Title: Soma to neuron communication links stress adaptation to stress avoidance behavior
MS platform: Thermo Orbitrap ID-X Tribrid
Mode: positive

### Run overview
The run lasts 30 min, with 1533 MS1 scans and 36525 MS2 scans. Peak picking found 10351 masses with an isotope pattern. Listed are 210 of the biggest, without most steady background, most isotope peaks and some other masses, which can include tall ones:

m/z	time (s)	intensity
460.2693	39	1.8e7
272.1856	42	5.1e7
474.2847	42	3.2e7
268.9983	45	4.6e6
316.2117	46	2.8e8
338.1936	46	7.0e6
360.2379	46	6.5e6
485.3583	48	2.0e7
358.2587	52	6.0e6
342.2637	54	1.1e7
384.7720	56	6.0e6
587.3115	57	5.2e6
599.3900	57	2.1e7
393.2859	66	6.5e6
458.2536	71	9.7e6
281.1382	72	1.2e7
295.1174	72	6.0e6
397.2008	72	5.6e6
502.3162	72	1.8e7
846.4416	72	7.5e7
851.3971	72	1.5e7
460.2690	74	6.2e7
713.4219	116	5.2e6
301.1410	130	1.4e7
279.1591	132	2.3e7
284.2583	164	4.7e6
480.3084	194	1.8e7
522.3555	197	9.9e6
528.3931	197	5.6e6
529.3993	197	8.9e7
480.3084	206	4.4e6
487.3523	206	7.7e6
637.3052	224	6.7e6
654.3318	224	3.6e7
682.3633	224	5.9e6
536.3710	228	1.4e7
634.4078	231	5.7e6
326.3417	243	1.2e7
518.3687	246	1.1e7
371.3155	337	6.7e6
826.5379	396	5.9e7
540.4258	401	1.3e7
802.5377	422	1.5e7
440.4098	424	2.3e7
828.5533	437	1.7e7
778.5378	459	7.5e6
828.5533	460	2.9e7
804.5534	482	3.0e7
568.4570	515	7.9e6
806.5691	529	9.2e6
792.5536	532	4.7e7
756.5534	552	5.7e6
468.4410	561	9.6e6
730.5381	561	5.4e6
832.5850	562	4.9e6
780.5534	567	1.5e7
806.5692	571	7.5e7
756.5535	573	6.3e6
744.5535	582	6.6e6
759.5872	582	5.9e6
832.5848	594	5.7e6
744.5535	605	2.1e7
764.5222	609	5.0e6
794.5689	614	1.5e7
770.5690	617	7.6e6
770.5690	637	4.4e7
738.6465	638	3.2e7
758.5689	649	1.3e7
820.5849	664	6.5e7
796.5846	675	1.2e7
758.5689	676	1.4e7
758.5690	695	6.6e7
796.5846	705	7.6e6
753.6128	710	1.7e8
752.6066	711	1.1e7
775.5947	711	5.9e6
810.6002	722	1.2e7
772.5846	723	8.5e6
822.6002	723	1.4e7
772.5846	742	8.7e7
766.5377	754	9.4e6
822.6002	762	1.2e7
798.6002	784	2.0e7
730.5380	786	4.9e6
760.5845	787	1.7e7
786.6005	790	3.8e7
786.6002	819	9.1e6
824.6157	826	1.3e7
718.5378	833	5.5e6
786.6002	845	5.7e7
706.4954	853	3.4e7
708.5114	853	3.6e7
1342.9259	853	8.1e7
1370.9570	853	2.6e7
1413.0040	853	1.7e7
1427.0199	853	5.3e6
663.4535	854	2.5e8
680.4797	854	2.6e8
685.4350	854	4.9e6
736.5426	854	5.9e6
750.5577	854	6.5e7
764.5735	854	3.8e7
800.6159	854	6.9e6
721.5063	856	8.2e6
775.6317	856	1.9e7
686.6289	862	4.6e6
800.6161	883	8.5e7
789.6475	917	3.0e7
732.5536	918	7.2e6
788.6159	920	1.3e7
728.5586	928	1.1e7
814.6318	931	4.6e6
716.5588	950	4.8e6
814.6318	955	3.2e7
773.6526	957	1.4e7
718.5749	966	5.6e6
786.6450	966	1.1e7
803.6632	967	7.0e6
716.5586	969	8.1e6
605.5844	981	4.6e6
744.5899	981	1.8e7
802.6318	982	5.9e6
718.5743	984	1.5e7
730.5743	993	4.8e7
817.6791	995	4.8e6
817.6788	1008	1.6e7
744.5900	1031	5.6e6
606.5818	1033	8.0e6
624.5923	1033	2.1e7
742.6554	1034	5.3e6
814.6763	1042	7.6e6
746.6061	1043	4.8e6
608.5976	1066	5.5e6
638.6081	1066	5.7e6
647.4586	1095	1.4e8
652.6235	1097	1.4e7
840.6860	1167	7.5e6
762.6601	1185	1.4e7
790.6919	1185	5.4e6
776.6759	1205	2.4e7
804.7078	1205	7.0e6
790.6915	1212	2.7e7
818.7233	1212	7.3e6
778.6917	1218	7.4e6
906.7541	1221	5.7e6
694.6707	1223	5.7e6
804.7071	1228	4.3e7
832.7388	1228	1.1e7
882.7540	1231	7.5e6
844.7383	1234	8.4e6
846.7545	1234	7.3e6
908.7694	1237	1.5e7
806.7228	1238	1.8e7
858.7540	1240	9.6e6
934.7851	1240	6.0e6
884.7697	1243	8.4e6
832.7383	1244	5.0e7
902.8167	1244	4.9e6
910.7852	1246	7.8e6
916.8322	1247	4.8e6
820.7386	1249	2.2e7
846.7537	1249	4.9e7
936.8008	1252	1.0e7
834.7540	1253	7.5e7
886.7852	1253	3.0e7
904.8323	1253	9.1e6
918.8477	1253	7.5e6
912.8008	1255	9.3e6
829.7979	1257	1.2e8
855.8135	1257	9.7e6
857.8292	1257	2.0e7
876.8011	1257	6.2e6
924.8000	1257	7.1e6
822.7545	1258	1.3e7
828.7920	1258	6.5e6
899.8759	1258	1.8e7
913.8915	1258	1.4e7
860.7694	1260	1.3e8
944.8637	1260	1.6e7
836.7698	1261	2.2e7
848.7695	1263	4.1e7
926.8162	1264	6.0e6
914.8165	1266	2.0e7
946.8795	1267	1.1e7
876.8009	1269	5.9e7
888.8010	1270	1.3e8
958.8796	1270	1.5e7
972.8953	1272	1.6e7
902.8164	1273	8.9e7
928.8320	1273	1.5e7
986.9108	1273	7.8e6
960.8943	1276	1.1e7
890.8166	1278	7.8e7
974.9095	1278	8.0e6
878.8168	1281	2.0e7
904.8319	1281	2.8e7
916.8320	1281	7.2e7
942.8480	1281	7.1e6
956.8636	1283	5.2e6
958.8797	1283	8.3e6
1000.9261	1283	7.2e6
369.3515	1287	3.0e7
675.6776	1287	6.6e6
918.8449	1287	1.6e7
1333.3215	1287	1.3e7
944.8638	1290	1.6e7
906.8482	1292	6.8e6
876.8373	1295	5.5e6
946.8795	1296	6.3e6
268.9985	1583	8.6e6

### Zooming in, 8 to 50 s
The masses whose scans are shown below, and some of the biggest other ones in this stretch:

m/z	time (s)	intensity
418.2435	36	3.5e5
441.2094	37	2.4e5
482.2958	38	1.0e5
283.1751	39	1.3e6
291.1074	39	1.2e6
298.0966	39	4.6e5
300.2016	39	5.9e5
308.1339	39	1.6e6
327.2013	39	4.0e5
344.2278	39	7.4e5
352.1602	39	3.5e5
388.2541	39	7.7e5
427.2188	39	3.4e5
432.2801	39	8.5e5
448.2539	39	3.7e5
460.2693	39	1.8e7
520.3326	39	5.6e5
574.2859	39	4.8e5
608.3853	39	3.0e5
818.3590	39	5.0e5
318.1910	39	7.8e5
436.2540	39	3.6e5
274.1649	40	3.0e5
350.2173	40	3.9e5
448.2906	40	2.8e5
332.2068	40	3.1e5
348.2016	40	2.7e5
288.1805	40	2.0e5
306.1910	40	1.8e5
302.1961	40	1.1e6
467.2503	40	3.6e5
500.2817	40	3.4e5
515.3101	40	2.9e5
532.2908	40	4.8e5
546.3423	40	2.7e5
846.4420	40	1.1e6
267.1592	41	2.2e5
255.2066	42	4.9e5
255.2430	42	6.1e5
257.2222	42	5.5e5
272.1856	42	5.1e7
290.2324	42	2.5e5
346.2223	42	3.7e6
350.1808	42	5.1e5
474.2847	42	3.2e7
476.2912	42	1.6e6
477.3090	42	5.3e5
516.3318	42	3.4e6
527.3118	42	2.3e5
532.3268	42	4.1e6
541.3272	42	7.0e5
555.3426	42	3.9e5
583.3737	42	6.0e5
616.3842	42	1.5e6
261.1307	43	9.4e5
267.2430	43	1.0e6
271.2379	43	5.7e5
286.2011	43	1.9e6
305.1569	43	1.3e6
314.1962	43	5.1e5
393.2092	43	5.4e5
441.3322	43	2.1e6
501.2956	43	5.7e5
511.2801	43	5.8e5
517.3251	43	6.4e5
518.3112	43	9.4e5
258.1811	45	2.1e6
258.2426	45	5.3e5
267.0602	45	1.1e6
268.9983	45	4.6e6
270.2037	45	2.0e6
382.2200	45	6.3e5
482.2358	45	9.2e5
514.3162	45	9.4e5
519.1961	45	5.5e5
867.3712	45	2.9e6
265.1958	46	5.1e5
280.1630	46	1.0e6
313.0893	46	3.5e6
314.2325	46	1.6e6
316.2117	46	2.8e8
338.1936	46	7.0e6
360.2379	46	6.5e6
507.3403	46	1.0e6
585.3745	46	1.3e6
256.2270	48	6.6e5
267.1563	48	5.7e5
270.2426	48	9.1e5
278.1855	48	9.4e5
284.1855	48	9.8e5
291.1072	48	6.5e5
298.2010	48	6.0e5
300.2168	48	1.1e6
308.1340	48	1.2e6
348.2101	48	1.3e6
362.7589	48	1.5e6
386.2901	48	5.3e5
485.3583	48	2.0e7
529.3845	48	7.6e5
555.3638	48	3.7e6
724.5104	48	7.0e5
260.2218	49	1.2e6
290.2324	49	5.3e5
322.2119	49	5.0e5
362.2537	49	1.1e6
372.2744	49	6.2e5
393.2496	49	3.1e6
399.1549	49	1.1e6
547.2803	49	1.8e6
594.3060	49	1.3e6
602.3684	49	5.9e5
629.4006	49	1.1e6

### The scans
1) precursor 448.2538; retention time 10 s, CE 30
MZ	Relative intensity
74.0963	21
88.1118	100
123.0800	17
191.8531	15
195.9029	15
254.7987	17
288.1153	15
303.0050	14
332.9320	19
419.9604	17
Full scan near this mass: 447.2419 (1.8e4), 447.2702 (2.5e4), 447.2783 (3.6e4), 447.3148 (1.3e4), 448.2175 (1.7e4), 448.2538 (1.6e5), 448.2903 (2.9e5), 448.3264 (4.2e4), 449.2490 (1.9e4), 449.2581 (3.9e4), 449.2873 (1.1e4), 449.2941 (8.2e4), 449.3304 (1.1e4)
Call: Low-mass fragments fit 123.0800 C8H11O+, 88.1118 C5H14N+, 74.0963 C4H12N+. No formula scored well. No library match. The spectrum may be mixed.

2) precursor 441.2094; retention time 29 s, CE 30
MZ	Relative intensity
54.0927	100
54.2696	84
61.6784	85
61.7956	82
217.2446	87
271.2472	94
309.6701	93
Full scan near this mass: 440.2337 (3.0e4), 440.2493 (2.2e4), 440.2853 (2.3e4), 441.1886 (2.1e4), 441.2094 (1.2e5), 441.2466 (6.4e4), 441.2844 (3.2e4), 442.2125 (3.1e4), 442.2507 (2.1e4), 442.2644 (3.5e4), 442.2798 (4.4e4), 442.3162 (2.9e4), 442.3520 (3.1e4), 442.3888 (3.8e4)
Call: Best ion formula, uncertain: C20H34NaO9+. This ion alone may not settle the call. Some main peaks are unassigned, so the spectrum may be mixed. The spectrum may be mixed.

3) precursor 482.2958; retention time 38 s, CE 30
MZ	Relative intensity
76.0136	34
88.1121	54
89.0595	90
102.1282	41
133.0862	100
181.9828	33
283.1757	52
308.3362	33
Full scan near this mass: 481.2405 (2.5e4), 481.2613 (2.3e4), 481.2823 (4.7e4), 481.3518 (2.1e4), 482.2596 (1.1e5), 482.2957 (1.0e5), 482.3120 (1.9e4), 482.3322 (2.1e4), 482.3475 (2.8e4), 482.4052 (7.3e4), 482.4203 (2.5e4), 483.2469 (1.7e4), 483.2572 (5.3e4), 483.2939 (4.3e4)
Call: The ion is C22H44NO10+. Estimated probability 0.97.
Annotated peaks:
  m/z 283.1757 C12H27O7+
  m/z 133.0862 C6H13O3+
  m/z 102.1282 C6H16N+
  m/z 89.0595 C4H9O2+
  m/z 88.1121 C5H14N+

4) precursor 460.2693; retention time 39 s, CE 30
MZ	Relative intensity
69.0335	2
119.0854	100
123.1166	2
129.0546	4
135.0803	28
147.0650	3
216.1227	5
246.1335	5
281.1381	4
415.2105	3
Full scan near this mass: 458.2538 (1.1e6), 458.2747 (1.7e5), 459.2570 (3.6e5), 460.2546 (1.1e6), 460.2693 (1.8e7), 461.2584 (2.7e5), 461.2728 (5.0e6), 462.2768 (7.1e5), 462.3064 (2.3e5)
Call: Formula only (level 4): ion C26H38NO6+; adduct uncertain.
Annotated peaks:
  m/z 281.1381 C15H21O5+
  m/z 246.1335 C11H20NO5+
  m/z 216.1227 C10H18NO4+
  m/z 135.0803 C9H11O+
  m/z 119.0854 C9H11+

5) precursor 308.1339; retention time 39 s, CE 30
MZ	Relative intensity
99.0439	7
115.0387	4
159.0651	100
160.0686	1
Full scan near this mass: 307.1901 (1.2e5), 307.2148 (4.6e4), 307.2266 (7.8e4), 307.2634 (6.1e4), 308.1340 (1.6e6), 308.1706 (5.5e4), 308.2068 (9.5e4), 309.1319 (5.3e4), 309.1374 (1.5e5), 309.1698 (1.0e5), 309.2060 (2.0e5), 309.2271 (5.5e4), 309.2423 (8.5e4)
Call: Likely formula C12H18O8 ([M+NH4]+, ion C12H22NO8+). Estimated probability 0.99.
Candidates for C12H18O8 [M+NH4]+, with the chance of each:
  2,3-diacetyloxypropyl 2-acetyloxypropanoate, CC(=O)OCC(COC(=O)C(C)OC(C)=O)OC(C)=O 0.11
  2-(3-acetyloxypropanoyloxy)ethyl 3-acetyloxypropanoate, CC(=O)OCCC(=O)OCCOC(=O)CCOC(C)=O 0.08
  CC(=O)OCC(COC(C)=O)OC(=O)C(C)OC(C)=O (in silico) 0.03
  5-(1,3-diacetyloxypropan-2-yloxy)-5-oxopentanoic acid, CC(=O)OCC(COC(C)=O)OC(=O)CCCC(=O)O 0.03
  something else 0.75
Annotated peaks:
  m/z 159.0651 C7H11O4+
  m/z 99.0439 C5H7O2+

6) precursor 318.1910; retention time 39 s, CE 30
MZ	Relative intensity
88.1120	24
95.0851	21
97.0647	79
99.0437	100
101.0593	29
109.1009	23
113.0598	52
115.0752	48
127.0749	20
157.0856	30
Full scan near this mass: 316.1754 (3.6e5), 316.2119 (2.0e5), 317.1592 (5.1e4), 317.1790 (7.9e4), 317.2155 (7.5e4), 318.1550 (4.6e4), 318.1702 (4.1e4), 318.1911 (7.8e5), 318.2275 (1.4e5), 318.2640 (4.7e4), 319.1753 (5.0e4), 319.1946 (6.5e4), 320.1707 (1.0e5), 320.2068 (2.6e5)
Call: The ion is C15H28NO6+. Estimated probability 0.98.
Annotated peaks:
  m/z 157.0856 C8H13O3+
  m/z 127.0749 C7H11O2+
  m/z 115.0752 C6H11O2+
  m/z 113.0598 C6H9O2+
  m/z 109.1009 C8H13+
  m/z 101.0593 C5H9O2+
  m/z 99.0437 C5H7O2+
  m/z 97.0647 C6H9O+
  m/z 95.0851 C7H11+

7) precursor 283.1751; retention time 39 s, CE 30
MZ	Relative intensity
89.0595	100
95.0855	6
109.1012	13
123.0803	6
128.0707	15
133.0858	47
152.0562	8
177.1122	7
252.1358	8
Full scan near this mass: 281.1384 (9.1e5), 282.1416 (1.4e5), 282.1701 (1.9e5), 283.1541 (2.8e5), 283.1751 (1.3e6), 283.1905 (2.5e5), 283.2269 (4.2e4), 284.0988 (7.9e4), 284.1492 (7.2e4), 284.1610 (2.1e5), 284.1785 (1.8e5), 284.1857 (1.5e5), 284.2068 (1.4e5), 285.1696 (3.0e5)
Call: Best structure, with high confidence: Hexaethylene glycol, OCCOCCOCCOCCOCCOCCO (C12H26O7, [M+H]+). Estimated probability 0.91. Class: Organooxygen compounds.
Candidates for C12H26O7 [M+H]+, with the chance of each:
  Hexaethylene glycol, OCCOCCOCCOCCOCCOCCO 0.91
  something else 0.09
Annotated peaks:
  m/z 177.1122 C8H17O4+ (*CCOCCOCCOCCO)
  m/z 133.0858 C6H13O3+ (*CCOCCOCCO)
  m/z 123.0803 C8H11O+
  m/z 109.1012 C8H13+
  m/z 95.0855 C7H11+
  m/z 89.0595 C4H9O2+ (*CCOCCO)

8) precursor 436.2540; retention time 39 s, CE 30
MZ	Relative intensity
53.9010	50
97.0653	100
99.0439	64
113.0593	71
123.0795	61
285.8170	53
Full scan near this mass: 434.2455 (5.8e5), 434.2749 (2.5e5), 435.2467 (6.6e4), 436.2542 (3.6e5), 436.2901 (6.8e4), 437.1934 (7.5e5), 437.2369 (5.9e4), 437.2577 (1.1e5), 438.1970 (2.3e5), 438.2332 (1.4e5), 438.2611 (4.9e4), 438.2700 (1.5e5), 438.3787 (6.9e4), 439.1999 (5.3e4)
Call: Likely formula C20H34O9 ([M+NH4]+, ion C20H38NO9+). Estimated probability 0.70.
Annotated peaks:
  m/z 123.0795 C8H11O+
  m/z 113.0593 C6H9O2+
  m/z 99.0439 C5H7O2+
  m/z 97.0653 C6H9O+

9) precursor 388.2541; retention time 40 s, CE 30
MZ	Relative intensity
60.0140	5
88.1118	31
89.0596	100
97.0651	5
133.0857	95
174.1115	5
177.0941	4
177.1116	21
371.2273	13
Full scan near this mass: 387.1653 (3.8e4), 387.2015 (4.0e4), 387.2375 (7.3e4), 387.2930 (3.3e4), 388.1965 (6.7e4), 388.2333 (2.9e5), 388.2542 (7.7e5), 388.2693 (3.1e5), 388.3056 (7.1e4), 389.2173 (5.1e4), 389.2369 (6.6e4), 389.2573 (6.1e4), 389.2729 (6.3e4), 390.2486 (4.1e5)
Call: The ion is C16H38NO9+. Estimated probability 1.00. Class: Organooxygen compounds.
Annotated peaks:
  m/z 371.2273 C16H35O9+ (loss of NH3)
  m/z 177.1116 C8H17O4+
  m/z 174.1115 C8H16NO3+
  m/z 133.0857 C6H13O3+
  m/z 97.0651 C6H9O+
  m/z 89.0596 C4H9O2+

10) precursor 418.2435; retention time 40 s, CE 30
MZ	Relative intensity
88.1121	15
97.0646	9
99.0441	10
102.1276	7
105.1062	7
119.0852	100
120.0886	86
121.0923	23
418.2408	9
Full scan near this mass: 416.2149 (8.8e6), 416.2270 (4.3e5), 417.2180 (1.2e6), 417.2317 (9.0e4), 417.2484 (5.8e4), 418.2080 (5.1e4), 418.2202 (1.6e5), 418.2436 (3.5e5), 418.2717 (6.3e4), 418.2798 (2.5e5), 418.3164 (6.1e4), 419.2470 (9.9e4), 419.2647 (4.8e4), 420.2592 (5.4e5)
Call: Best ion formula, uncertain: C20H36NO8+. A better scan would help confirm this. Estimated probability 0.84. The spectrum may be mixed.
Annotated peaks:
  m/z 418.2408 C20H36NO8+ (precursor)
  m/z 119.0852 C9H11+
  m/z 102.1276 C6H16N+
  m/z 99.0441 C5H7O2+
  m/z 97.0646 C6H9O+
  m/z 88.1121 C5H14N+

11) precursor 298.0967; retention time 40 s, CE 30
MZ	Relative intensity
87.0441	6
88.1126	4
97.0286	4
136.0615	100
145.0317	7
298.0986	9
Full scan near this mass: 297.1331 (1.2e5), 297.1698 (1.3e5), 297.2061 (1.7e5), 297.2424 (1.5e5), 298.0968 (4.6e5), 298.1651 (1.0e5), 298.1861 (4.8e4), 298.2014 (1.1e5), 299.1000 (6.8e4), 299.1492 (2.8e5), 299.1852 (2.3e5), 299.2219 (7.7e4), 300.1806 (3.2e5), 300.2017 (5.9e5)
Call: [M+H]+ of C11H15N5O3S; a weak lead is 5'-methylthioadenosine, CSCC1OC(n2cnc3c(N)ncnc32)C(O)C1O or something close to it. Estimated probability 0.66.
Candidates for C11H15N5O3S [M+H]+, with the chance of each:
  5'-methylthioadenosine, CSCC1OC(n2cnc3c(N)ncnc32)C(O)C1O 0.34
  something else 0.66
Annotated peaks:
  m/z 298.0986 C11H16N5O3S+ (precursor)
  m/z 145.0317 C6H9O2S+
  m/z 136.0615 C5H6N5+
  m/z 97.0286 C5H5O2+
  m/z 87.0441 C4H7O2+

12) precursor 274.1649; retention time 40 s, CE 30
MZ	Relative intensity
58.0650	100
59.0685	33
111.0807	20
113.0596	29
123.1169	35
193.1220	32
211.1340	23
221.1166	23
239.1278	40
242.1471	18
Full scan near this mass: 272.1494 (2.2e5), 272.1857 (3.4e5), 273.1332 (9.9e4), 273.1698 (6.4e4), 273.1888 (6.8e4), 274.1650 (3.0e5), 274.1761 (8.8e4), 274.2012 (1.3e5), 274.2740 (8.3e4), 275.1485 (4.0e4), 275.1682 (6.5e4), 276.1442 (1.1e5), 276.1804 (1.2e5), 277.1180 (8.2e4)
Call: The ion is C13H24NO5+. A better scan would help confirm this. Estimated probability 0.98.
Annotated peaks:
  m/z 239.1278 C13H19O4+ (loss of H2O + NH3)
  m/z 221.1166 C13H17O3+ (loss of 2 H2O + NH3)
  m/z 193.1220 C12H17O2+
  m/z 123.1169 C9H15+
  m/z 113.0596 C6H9O2+
  m/z 111.0807 C7H11O+

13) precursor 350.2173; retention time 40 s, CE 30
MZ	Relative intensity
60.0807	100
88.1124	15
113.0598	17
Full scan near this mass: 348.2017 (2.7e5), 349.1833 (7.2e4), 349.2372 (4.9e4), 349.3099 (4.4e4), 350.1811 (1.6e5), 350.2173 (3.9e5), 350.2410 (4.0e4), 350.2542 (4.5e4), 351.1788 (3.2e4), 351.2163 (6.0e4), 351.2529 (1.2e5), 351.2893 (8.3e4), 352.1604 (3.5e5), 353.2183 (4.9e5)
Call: Best ion formula, uncertain: C16H32NO7+. Estimated probability 0.89.
Annotated peaks:
  m/z 113.0598 C6H9O2+
  m/z 88.1124 C5H14N+
  m/z 60.0807 C3H10N+

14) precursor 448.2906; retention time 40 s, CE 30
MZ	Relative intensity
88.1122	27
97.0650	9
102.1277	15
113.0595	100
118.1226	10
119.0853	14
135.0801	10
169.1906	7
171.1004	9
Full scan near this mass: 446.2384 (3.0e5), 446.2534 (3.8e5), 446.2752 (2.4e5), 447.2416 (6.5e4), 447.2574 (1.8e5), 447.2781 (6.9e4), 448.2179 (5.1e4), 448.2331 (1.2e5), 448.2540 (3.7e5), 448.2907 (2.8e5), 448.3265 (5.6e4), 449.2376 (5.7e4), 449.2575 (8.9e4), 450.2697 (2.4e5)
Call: Formula candidates: C22H42NO8+, score 0.86. Assuming C22H42NO8+: fragment formulas: 171.1004 C9H15O3+, 135.0801 C9H11O+, 119.0853 C9H11+, 113.0595 C6H9O2+, 97.0650 C6H9O+. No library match. The spectrum may be mixed.

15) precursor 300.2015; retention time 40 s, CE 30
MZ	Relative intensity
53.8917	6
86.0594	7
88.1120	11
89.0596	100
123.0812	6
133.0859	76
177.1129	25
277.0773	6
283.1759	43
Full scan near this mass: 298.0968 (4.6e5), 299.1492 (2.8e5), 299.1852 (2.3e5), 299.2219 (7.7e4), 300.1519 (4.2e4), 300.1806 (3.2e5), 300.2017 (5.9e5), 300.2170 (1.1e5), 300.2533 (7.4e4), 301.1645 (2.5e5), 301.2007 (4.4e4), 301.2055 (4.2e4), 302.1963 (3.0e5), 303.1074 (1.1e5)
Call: Appears at about the same time as scan 7, and together they fit one molecule, C12H26O7, as [M+H]+ there and [M+NH4]+ here. Best structure, with high confidence: Hexaethylene glycol, OCCOCCOCCOCCOCCOCCO (C12H26O7, [M+NH4]+). Estimated probability 0.93. Class: Organooxygen compounds.
Candidates for C12H26O7 [M+NH4]+, with the chance of each:
  Hexaethylene glycol, OCCOCCOCCOCCOCCOCCO 0.93
  something else 0.07
Annotated peaks:
  m/z 133.0859 C6H13O3+ (*CCOCCOCCO)
  m/z 123.0812 C8H11O+
  m/z 89.0596 C4H9O2+ (*CCOCCO)

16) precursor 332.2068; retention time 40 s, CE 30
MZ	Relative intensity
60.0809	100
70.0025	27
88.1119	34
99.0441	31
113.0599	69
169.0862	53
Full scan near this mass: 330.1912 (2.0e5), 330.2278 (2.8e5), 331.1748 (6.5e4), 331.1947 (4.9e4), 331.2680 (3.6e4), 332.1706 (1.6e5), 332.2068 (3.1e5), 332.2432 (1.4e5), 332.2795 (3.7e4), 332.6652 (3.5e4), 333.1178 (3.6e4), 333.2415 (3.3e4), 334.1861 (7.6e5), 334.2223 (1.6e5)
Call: Best ion formula, uncertain: C16H30NO6+. A better scan would help confirm this. Estimated probability 0.88. The spectrum may be mixed.
Annotated peaks:
  m/z 169.0862 C9H13O3+
  m/z 113.0599 C6H9O2+
  m/z 99.0441 C5H7O2+
  m/z 88.1119 C5H14N+
  m/z 60.0809 C3H10N+

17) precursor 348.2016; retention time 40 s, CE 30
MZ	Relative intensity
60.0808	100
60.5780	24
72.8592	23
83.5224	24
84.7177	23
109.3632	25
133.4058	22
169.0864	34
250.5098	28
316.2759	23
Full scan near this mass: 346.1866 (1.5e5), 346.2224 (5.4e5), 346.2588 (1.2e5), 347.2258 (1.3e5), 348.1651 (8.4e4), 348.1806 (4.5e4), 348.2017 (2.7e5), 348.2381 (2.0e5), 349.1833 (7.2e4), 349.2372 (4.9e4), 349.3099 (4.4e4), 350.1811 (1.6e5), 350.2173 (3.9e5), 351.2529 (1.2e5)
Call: Best ion formula, uncertain: C16H30NO7+. Some main peaks are unassigned, so the spectrum may be mixed. The spectrum may be mixed.

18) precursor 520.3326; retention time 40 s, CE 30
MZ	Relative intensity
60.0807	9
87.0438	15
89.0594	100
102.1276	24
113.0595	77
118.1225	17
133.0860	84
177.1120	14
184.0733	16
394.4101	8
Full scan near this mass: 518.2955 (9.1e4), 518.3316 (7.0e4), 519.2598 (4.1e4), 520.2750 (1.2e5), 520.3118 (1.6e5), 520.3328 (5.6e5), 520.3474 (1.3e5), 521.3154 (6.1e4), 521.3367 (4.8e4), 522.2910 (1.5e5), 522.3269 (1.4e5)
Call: Best ion formula, uncertain: C22H50NO12+. Estimated probability 0.78. Class: Organooxygen compounds.
Annotated peaks:
  m/z 177.1120 C8H17O4+
  m/z 133.0860 C6H13O3+
  m/z 113.0595 C6H9O2+
  m/z 89.0594 C4H9O2+
  m/z 87.0438 C4H7O2+

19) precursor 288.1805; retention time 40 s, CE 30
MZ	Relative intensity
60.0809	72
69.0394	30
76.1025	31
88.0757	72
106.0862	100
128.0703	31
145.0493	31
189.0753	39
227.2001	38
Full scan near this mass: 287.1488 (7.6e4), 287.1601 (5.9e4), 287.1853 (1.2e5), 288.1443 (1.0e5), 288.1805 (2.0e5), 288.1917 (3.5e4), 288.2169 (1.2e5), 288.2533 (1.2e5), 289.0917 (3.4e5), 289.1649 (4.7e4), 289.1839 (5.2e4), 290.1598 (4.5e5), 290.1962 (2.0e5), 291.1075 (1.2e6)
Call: Best ion formula, uncertain: C14H26NO5+. Estimated probability 0.85. The spectrum may be mixed.
Annotated peaks:
  m/z 189.0753 C8H13O5+ (loss of C6H13N)
  m/z 145.0493 C6H9O4+
  m/z 128.0703 C6H10NO2+
  m/z 106.0862 C4H12NO2+
  m/z 88.0757 C4H10NO+
  m/z 60.0809 C3H10N+

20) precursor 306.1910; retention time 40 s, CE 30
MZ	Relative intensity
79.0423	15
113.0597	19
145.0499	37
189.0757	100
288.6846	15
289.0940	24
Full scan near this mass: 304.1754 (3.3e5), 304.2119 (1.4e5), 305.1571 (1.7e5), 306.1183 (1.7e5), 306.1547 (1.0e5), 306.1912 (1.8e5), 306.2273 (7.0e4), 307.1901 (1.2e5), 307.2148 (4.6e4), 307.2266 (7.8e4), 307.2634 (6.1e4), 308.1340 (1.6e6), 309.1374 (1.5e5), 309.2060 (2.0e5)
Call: The ion is C14H28NO6+. Estimated probability 0.93.
Annotated peaks:
  m/z 189.0757 C8H13O5+
  m/z 145.0499 C6H9O4+
  m/z 113.0597 C6H9O2+

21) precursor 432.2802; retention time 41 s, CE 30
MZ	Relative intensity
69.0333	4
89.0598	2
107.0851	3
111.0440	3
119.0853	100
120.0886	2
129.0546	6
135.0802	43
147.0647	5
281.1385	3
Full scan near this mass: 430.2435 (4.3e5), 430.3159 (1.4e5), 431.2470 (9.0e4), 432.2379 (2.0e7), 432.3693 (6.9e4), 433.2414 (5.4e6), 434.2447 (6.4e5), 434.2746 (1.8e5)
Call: Likely Nonaethylene glycol, OCCOCCOCCOCCOCCOCCOCCOCCOCCO (C18H38O10, [M+NH4]+). Estimated probability 0.85. Class: Organooxygen compounds. A better scan would help confirm this. The spectrum may be mixed.
Candidates for C18H38O10 [M+NH4]+, with the chance of each:
  Nonaethylene glycol, OCCOCCOCCOCCOCCOCCOCCOCCOCCO 0.85
  something else 0.15
Annotated peaks:
  m/z 147.0647 C6H11O4+
  m/z 135.0802 C9H11O+
  m/z 129.0546 C6H9O3+
  m/z 119.0853 C9H11+

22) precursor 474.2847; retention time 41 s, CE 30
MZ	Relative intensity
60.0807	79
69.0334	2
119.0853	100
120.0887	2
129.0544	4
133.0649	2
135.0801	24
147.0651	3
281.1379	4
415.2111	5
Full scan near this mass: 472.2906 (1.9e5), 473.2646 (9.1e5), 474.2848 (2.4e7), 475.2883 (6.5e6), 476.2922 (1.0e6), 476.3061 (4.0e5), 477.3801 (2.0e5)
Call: Level 4: C27H40NO6+.
Annotated peaks:
  m/z 415.2111 C24H31O6+ (loss of C3H9N)
  m/z 135.0801 C9H11O+
  m/z 119.0853 C9H11+
  m/z 60.0807 C3H10N+

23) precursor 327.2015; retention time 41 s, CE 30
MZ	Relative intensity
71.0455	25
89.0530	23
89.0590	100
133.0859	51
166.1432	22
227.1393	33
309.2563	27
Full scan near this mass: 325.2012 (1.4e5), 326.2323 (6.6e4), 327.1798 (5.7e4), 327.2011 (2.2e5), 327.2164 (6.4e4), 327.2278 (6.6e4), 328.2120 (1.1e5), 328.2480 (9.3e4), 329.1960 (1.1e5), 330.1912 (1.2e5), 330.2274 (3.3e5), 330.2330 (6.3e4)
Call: Tentatively heptaethylene glycol, OCCOCCOCCOCCOCCOCCOCCO (C14H30O8, [M+H]+). Estimated probability 0.64.
Candidates for C14H30O8 [M+H]+, with the chance of each:
  heptaethylene glycol, OCCOCCOCCOCCOCCOCCOCCO 0.64
  something else 0.36
Annotated peaks:
  m/z 133.0859 C6H13O3+
  m/z 89.0590 C4H9O2+

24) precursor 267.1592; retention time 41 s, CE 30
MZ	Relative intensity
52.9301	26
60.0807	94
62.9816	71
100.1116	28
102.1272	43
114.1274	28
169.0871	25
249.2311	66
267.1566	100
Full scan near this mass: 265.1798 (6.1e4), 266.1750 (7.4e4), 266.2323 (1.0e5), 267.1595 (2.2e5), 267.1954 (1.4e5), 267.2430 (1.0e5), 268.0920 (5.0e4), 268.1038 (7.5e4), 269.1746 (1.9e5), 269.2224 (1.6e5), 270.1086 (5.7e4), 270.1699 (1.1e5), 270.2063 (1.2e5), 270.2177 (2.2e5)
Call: The ion is C15H23O4+. A better scan would help confirm this. The spectrum may be mixed.

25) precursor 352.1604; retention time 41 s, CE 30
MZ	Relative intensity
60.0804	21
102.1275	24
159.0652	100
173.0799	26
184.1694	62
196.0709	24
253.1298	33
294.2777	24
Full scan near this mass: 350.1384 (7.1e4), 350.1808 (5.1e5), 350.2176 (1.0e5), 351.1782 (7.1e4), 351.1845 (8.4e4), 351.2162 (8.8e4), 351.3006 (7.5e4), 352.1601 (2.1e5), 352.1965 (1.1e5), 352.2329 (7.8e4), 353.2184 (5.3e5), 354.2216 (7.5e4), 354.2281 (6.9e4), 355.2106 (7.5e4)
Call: The ion is C14H26NO9+. Estimated probability 0.94.
Annotated peaks:
  m/z 253.1298 C13H19NO4+•
  m/z 184.1694 C11H22NO+
  m/z 173.0799 C8H13O4+
  m/z 159.0652 C7H11O4+

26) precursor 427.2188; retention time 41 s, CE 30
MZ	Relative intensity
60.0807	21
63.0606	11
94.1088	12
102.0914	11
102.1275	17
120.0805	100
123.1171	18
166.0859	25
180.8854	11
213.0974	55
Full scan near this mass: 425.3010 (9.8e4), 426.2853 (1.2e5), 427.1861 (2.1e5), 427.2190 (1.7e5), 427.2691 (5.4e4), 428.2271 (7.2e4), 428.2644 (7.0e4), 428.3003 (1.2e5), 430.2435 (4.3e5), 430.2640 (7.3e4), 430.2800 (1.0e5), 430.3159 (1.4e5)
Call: Low-mass fragments fit 120.0805 C8H10N+, 102.1275 C6H16N+, 102.0914 C5H12NO+, 60.0807 C3H10N+. Formula candidates: C19H31N4O7+, score 0.32. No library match. The spectrum may be mixed.

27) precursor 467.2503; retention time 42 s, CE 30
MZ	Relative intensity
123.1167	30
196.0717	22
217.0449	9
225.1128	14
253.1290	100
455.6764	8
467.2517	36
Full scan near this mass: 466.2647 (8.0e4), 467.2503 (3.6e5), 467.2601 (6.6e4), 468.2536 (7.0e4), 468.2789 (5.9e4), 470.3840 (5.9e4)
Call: Low-mass fragments fit 123.1167 C9H15+. Formula candidates: C22H35N4O7+, score 0.27. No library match.

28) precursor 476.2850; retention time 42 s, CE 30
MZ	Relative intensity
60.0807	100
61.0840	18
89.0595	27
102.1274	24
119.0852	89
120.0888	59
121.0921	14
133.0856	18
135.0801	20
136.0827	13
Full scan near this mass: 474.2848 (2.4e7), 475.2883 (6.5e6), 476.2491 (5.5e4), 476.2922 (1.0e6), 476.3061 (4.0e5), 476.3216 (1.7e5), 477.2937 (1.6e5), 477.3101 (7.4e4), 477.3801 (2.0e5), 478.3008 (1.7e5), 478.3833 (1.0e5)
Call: Low-mass fragments fit 135.0801 C9H11O+, 133.0856 C6H13O3+, 119.0852 C9H11+, 102.1274 C6H16N+, 89.0595 C4H9O2+, 60.0807 C3H10N+. No formula scored well. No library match.

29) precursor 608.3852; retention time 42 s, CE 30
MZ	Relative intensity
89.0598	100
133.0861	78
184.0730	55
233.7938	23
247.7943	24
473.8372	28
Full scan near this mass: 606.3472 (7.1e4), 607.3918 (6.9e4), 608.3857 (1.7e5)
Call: Low-mass fragments fit 133.0861 C6H13O3+, 89.0598 C4H9O2+. No formula scored well. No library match.

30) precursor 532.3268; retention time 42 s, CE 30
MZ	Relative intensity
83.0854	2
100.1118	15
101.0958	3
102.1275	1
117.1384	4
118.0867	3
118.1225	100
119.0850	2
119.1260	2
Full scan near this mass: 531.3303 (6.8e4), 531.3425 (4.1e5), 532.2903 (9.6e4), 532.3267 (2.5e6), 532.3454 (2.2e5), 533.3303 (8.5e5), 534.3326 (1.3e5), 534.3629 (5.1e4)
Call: Best ion formula, uncertain: C30H46NO7+. This ion alone may not settle the call. Estimated probability 0.53.
Annotated peaks:
  m/z 118.1225 C6H16NO+
  m/z 100.1118 C6H14N+

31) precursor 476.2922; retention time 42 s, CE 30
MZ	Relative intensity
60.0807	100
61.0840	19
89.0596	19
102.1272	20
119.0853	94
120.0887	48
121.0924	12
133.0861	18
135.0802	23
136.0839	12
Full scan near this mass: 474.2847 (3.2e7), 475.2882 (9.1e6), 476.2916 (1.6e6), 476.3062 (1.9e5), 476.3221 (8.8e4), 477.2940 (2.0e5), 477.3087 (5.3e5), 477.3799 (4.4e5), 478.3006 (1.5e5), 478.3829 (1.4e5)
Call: Low-mass fragments fit 135.0802 C9H11O+, 133.0861 C6H13O3+, 119.0853 C9H11+, 102.1272 C6H16N+, 89.0596 C4H9O2+, 60.0807 C3H10N+. No formula scored well. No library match.

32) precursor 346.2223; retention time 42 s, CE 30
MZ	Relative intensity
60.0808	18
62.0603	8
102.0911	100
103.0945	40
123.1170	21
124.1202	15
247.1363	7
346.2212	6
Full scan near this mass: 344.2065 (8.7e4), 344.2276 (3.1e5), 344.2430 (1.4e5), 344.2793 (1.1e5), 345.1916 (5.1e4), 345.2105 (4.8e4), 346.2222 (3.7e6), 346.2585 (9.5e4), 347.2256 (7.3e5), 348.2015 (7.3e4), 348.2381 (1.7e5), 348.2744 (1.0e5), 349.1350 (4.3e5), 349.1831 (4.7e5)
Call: Best ion formula, uncertain: C17H32NO6+. Estimated probability 0.60.
Annotated peaks:
  m/z 346.2212 C17H32NO6+ (precursor)
  m/z 123.1170 C9H15+
  m/z 102.0911 C5H12NO+
  m/z 62.0603 C2H8NO+
  m/z 60.0808 C3H10N+

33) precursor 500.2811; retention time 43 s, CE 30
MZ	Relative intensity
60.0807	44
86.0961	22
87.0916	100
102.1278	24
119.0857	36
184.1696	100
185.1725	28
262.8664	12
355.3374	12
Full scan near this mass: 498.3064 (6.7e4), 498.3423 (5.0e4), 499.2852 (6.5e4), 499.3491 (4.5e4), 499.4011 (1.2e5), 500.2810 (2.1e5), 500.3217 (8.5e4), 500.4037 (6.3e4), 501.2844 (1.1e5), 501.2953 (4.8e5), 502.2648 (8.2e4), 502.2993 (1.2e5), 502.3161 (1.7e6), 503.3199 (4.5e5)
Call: Low-mass fragments fit 119.0857 C9H11+, 102.1278 C6H16N+, 87.0916 C4H11N2+, 86.0961 C5H12N+, 60.0807 C3H10N+. No formula scored well. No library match.

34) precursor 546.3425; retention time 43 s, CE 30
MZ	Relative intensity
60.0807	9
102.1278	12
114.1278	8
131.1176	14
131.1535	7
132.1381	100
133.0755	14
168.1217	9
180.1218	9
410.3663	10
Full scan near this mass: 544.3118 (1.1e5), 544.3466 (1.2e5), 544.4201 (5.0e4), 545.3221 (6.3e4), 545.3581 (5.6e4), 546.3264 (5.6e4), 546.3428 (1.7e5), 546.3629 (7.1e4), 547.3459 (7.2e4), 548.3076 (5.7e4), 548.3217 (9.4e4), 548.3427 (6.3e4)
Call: Low-mass fragments fit 133.0755 C8H9N2+, 132.1381 C7H18NO+, 131.1176 C6H15N2O+, 114.1278 C7H16N+, 102.1278 C6H16N+, 60.0807 C3H10N+. No formula scored well. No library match.

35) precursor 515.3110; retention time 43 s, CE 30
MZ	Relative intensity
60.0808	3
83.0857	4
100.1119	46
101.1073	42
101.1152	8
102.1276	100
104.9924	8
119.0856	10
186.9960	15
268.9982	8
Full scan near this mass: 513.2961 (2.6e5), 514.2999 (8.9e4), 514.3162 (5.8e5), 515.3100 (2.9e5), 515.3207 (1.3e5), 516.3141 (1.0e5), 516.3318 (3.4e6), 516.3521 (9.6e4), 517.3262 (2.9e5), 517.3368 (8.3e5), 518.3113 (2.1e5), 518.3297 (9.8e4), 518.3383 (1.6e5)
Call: Low-mass fragments fit 119.0856 C9H11+, 102.1276 C6H16N+, 101.1073 C5H13N2+, 100.1119 C6H14N+. No formula scored well. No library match.

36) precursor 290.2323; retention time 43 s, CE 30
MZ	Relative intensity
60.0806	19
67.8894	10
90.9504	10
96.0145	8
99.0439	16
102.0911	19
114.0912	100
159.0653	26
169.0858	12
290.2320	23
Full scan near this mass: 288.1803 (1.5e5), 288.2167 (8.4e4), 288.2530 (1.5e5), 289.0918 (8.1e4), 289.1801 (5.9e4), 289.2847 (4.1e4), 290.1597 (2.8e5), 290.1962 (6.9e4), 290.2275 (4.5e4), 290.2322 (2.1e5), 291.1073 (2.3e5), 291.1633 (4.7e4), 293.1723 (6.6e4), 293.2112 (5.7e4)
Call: Best ion formula, uncertain: C15H32NO4+. This ion alone may not settle the call. Estimated probability 0.80. The spectrum may be mixed.
Annotated peaks:
  m/z 290.2320 C15H32NO4+ (precursor)
  m/z 159.0653 C7H11O4+
  m/z 114.0912 C6H12NO+
  m/z 102.0911 C5H12NO+
  m/z 99.0439 C5H7O2+
  m/z 60.0806 C3H10N+

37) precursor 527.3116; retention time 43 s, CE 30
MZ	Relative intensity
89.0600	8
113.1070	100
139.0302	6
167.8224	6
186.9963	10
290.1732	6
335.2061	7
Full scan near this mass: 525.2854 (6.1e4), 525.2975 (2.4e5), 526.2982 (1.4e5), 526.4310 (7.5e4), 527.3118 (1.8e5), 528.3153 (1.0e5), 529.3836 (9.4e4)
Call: Low-mass fragments fit 113.1070 C6H13N2+, 89.0600 C4H9O2+. No formula scored well. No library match.

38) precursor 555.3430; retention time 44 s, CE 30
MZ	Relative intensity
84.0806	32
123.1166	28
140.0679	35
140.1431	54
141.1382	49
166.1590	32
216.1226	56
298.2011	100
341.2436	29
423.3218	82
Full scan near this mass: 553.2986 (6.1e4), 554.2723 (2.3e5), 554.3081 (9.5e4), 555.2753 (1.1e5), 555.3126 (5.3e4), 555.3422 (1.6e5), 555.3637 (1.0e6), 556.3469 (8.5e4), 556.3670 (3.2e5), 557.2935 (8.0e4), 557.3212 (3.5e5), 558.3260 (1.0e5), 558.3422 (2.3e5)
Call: Low-mass fragments fit 166.1590 C11H20N+, 141.1382 C8H17N2+, 140.1431 C9H18N+, 123.1166 C9H15+, 84.0806 C5H10N+. Formula candidates: C32H47N2O6+, score 0.46. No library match. The spectrum may be mixed.

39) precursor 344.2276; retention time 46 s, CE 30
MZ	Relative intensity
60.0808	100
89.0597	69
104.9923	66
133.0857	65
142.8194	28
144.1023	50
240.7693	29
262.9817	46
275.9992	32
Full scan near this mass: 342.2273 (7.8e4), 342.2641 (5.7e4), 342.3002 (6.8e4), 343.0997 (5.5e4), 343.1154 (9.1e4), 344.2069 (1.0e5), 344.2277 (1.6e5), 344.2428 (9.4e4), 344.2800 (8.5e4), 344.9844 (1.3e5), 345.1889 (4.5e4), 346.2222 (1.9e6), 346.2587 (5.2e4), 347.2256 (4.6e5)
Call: Appears at about the same time as scan 23, and together they fit one molecule, C14H30O8, as [M+H]+ there and [M+NH4]+ here. So this ion is probably C14H34NO8+.
Annotated peaks:
  m/z 133.0857 C6H13O3+
  m/z 89.0597 C4H9O2+

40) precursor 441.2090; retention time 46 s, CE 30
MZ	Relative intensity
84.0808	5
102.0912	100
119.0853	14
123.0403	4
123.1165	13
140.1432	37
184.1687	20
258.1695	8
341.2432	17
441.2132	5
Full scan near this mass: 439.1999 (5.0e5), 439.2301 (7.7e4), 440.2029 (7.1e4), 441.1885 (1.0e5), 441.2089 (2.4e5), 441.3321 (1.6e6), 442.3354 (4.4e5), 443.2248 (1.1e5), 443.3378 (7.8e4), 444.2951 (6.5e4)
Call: Best ion formula, uncertain: C20H34NaO9+. This ion alone may not settle the call. The spectrum may be mixed.

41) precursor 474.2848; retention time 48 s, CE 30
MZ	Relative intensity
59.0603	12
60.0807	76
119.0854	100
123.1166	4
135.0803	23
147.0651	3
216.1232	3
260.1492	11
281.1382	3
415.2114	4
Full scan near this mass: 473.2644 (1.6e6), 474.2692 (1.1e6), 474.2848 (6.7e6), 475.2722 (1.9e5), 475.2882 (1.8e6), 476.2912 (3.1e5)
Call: Best ion formula, uncertain: C27H40NO6+. Estimated probability 0.69.
Annotated peaks:
  m/z 415.2114 C24H31O6+ (loss of C3H9N)
  m/z 260.1492 C12H22NO5+
  m/z 135.0803 C9H11O+
  m/z 119.0854 C9H11+
  m/z 60.0807 C3H10N+

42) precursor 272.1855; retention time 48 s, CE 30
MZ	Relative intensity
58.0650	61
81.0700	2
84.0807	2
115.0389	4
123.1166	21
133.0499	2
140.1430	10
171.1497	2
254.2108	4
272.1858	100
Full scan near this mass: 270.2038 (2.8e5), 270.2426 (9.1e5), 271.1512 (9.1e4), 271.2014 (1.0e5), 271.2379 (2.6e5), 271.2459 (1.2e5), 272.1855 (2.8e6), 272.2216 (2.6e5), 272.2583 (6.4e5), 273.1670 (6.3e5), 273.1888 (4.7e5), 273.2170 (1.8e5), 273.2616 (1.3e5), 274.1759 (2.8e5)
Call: Likely formula C14H25NO4 ([M+H]+, ion C14H26NO4+). Estimated probability 0.97. Class: Fatty Acyls.
Candidates for C14H25NO4 [M+H]+, with the chance of each:
  COC(=O)CCC(=O)OC1CC(C)(C)NC(C)(C)C1 0.25
  CC1(C)CC(OC(=O)CCCC(=O)O)CC(C)(C)N1 0.23
  CC(CC(=O)OC1CC(C)(C)NC(C)(C)C1)C(=O)O 0.04
  something else 0.48
Annotated peaks:
  m/z 272.1858 C14H26NO4+ (precursor)
  m/z 140.1430 C9H18N+
  m/z 123.1166 C9H15+
  m/z 115.0389 C5H7O3+
  m/z 58.0650 C3H8N+

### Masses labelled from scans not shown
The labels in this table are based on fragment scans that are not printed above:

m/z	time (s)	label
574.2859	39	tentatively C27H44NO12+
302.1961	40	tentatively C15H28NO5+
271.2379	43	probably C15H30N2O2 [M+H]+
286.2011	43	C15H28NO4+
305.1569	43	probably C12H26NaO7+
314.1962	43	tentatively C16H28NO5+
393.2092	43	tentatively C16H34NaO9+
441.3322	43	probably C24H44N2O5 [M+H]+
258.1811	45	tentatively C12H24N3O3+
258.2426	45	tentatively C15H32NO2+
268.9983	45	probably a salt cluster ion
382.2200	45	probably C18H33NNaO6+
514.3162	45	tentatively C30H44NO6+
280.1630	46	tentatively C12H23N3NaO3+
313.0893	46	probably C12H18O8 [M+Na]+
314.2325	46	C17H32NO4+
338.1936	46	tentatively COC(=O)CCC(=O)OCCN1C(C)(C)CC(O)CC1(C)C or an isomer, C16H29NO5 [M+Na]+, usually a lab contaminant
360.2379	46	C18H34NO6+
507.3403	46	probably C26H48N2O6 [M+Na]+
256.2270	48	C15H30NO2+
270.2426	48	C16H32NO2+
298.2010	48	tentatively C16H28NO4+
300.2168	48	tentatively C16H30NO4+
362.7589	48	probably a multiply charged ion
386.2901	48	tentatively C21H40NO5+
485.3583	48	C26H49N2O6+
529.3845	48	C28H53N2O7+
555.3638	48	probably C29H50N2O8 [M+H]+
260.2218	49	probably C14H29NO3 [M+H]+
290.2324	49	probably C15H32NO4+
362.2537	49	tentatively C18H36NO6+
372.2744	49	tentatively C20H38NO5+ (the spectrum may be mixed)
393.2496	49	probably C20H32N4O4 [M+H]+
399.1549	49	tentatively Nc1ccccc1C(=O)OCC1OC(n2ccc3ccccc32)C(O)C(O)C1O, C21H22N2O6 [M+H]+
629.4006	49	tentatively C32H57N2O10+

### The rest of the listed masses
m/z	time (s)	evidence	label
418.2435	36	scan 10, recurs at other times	tentatively C20H36NO8+ (the spectrum may be mixed) (perhaps background, or a peak's tail)
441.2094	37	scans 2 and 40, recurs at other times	tentatively C20H34NaO9+ (the spectrum may be mixed) (perhaps background, or a peak's tail)
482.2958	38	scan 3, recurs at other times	C22H44NO10+ (perhaps background, or a peak's tail)
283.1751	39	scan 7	Hexaethylene glycol, C12H26O7 [M+H]+, usually a lab contaminant
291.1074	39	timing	probably [M+H]+ of the molecule that gives 308.1339 (C12H18O8)
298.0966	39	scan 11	tentatively 5'-methylthioadenosine or an isomer, C11H15N5O3S [M+H]+
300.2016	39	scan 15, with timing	probably [M+NH4]+ of the molecule that gives 283.1751 (Hexaethylene glycol), usually a lab contaminant
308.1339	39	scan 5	probably C12H18O8 [M+NH4]+
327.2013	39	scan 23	tentatively heptaethylene glycol, C14H30O8 [M+H]+, usually a lab contaminant
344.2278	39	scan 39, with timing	probably [M+NH4]+ of the molecule that gives 327.2013 (tentatively heptaethylene glycol), usually a lab contaminant
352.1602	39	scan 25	C14H26NO9+
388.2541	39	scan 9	C16H38NO9+
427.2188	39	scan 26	not assigned
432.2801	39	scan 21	likely Nonaethylene glycol, C18H38O10 [M+NH4]+ (the spectrum may be mixed), usually a lab contaminant
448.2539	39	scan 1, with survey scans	probably an isotope peak of 446.2537
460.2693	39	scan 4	C26H38NO6+
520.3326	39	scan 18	tentatively C22H50NO12+
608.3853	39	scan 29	not assigned
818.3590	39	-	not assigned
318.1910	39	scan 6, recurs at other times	C15H28NO6+ (perhaps background, or a peak's tail)
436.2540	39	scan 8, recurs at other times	probably C20H34O9 [M+NH4]+ (perhaps background, or a peak's tail)
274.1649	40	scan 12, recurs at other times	probably C13H24NO5+ (perhaps background, or a peak's tail)
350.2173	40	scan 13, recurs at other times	tentatively C16H32NO7+ (perhaps background, or a peak's tail)
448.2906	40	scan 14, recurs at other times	not assigned (perhaps background, or a peak's tail)
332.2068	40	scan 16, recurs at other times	tentatively C16H30NO6+ (the spectrum may be mixed) (perhaps background, or a peak's tail)
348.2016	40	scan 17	tentatively C16H30NO7+ (the spectrum may be mixed)
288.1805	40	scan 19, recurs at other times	tentatively C14H26NO5+ (the spectrum may be mixed) (perhaps background, or a peak's tail)
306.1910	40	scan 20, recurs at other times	C14H28NO6+ (perhaps background, or a peak's tail)
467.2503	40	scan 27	not assigned
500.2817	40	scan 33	not assigned
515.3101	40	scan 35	not assigned
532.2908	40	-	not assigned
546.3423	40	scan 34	not assigned
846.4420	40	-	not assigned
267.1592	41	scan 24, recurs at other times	probably C15H23O4+ (the spectrum may be mixed) (perhaps background, or a peak's tail)
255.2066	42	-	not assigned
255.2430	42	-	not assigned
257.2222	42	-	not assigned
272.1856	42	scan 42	probably C14H25NO4 [M+H]+
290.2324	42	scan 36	tentatively C15H32NO4+ (the spectrum may be mixed)
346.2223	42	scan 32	tentatively C17H32NO6+
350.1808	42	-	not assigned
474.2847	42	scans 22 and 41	C27H40NO6+
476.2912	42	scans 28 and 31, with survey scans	probably an isotope peak of 474.2847
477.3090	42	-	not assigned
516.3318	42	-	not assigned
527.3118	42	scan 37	not assigned
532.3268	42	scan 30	tentatively C30H46NO7+
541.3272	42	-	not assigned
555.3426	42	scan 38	not assigned
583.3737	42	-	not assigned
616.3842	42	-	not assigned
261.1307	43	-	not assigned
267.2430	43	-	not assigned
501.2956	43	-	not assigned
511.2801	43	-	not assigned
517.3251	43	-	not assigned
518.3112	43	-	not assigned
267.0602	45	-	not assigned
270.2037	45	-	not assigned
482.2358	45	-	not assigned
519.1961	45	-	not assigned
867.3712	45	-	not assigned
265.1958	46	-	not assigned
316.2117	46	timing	probably [M+H]+ of the molecule that gives 338.1936 (tentatively COC(=O)CCC(=O)OCCN1C(C)(C)CC(O)CC1(C)C or an isomer), usually a lab contaminant
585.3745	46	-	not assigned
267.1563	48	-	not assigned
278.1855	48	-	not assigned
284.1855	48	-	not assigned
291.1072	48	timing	probably [M+H]+ of the molecule that gives 313.0893 (C12H18O8)
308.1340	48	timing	probably [M+NH4]+ of the molecule that gives 313.0893 (C12H18O8)
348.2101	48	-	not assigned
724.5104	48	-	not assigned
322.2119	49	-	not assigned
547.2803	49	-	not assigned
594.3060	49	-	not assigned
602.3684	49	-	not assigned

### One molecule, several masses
- At 39 s, 2 masses probably come from one molecule, Hexaethylene glycol (C12H26O7), usually a lab contaminant: 283.1751 [M+H]+ and 300.2016 [M+NH4]+.
- At 39 s, 2 masses probably come from one molecule, tentatively heptaethylene glycol (C14H30O8), usually a lab contaminant: 327.2013 [M+H]+ and 344.2278 [M+NH4]+.
- At 39 s, 2 masses probably come from one molecule, C12H18O8: 308.1339 [M+NH4]+ and 291.1074 [M+H]+.
- At 46 s, 2 masses probably come from one molecule, tentatively COC(=O)CCC(=O)OCCN1C(C)(C)CC(O)CC1(C)C or an isomer (C16H29NO5), usually a lab contaminant: 338.1936 [M+Na]+ and 316.2117 [M+H]+.
- At 46 s, 3 masses probably come from one molecule, C12H18O8: 313.0893 [M+Na]+, 291.1072 [M+H]+ and 308.1340 [M+NH4]+.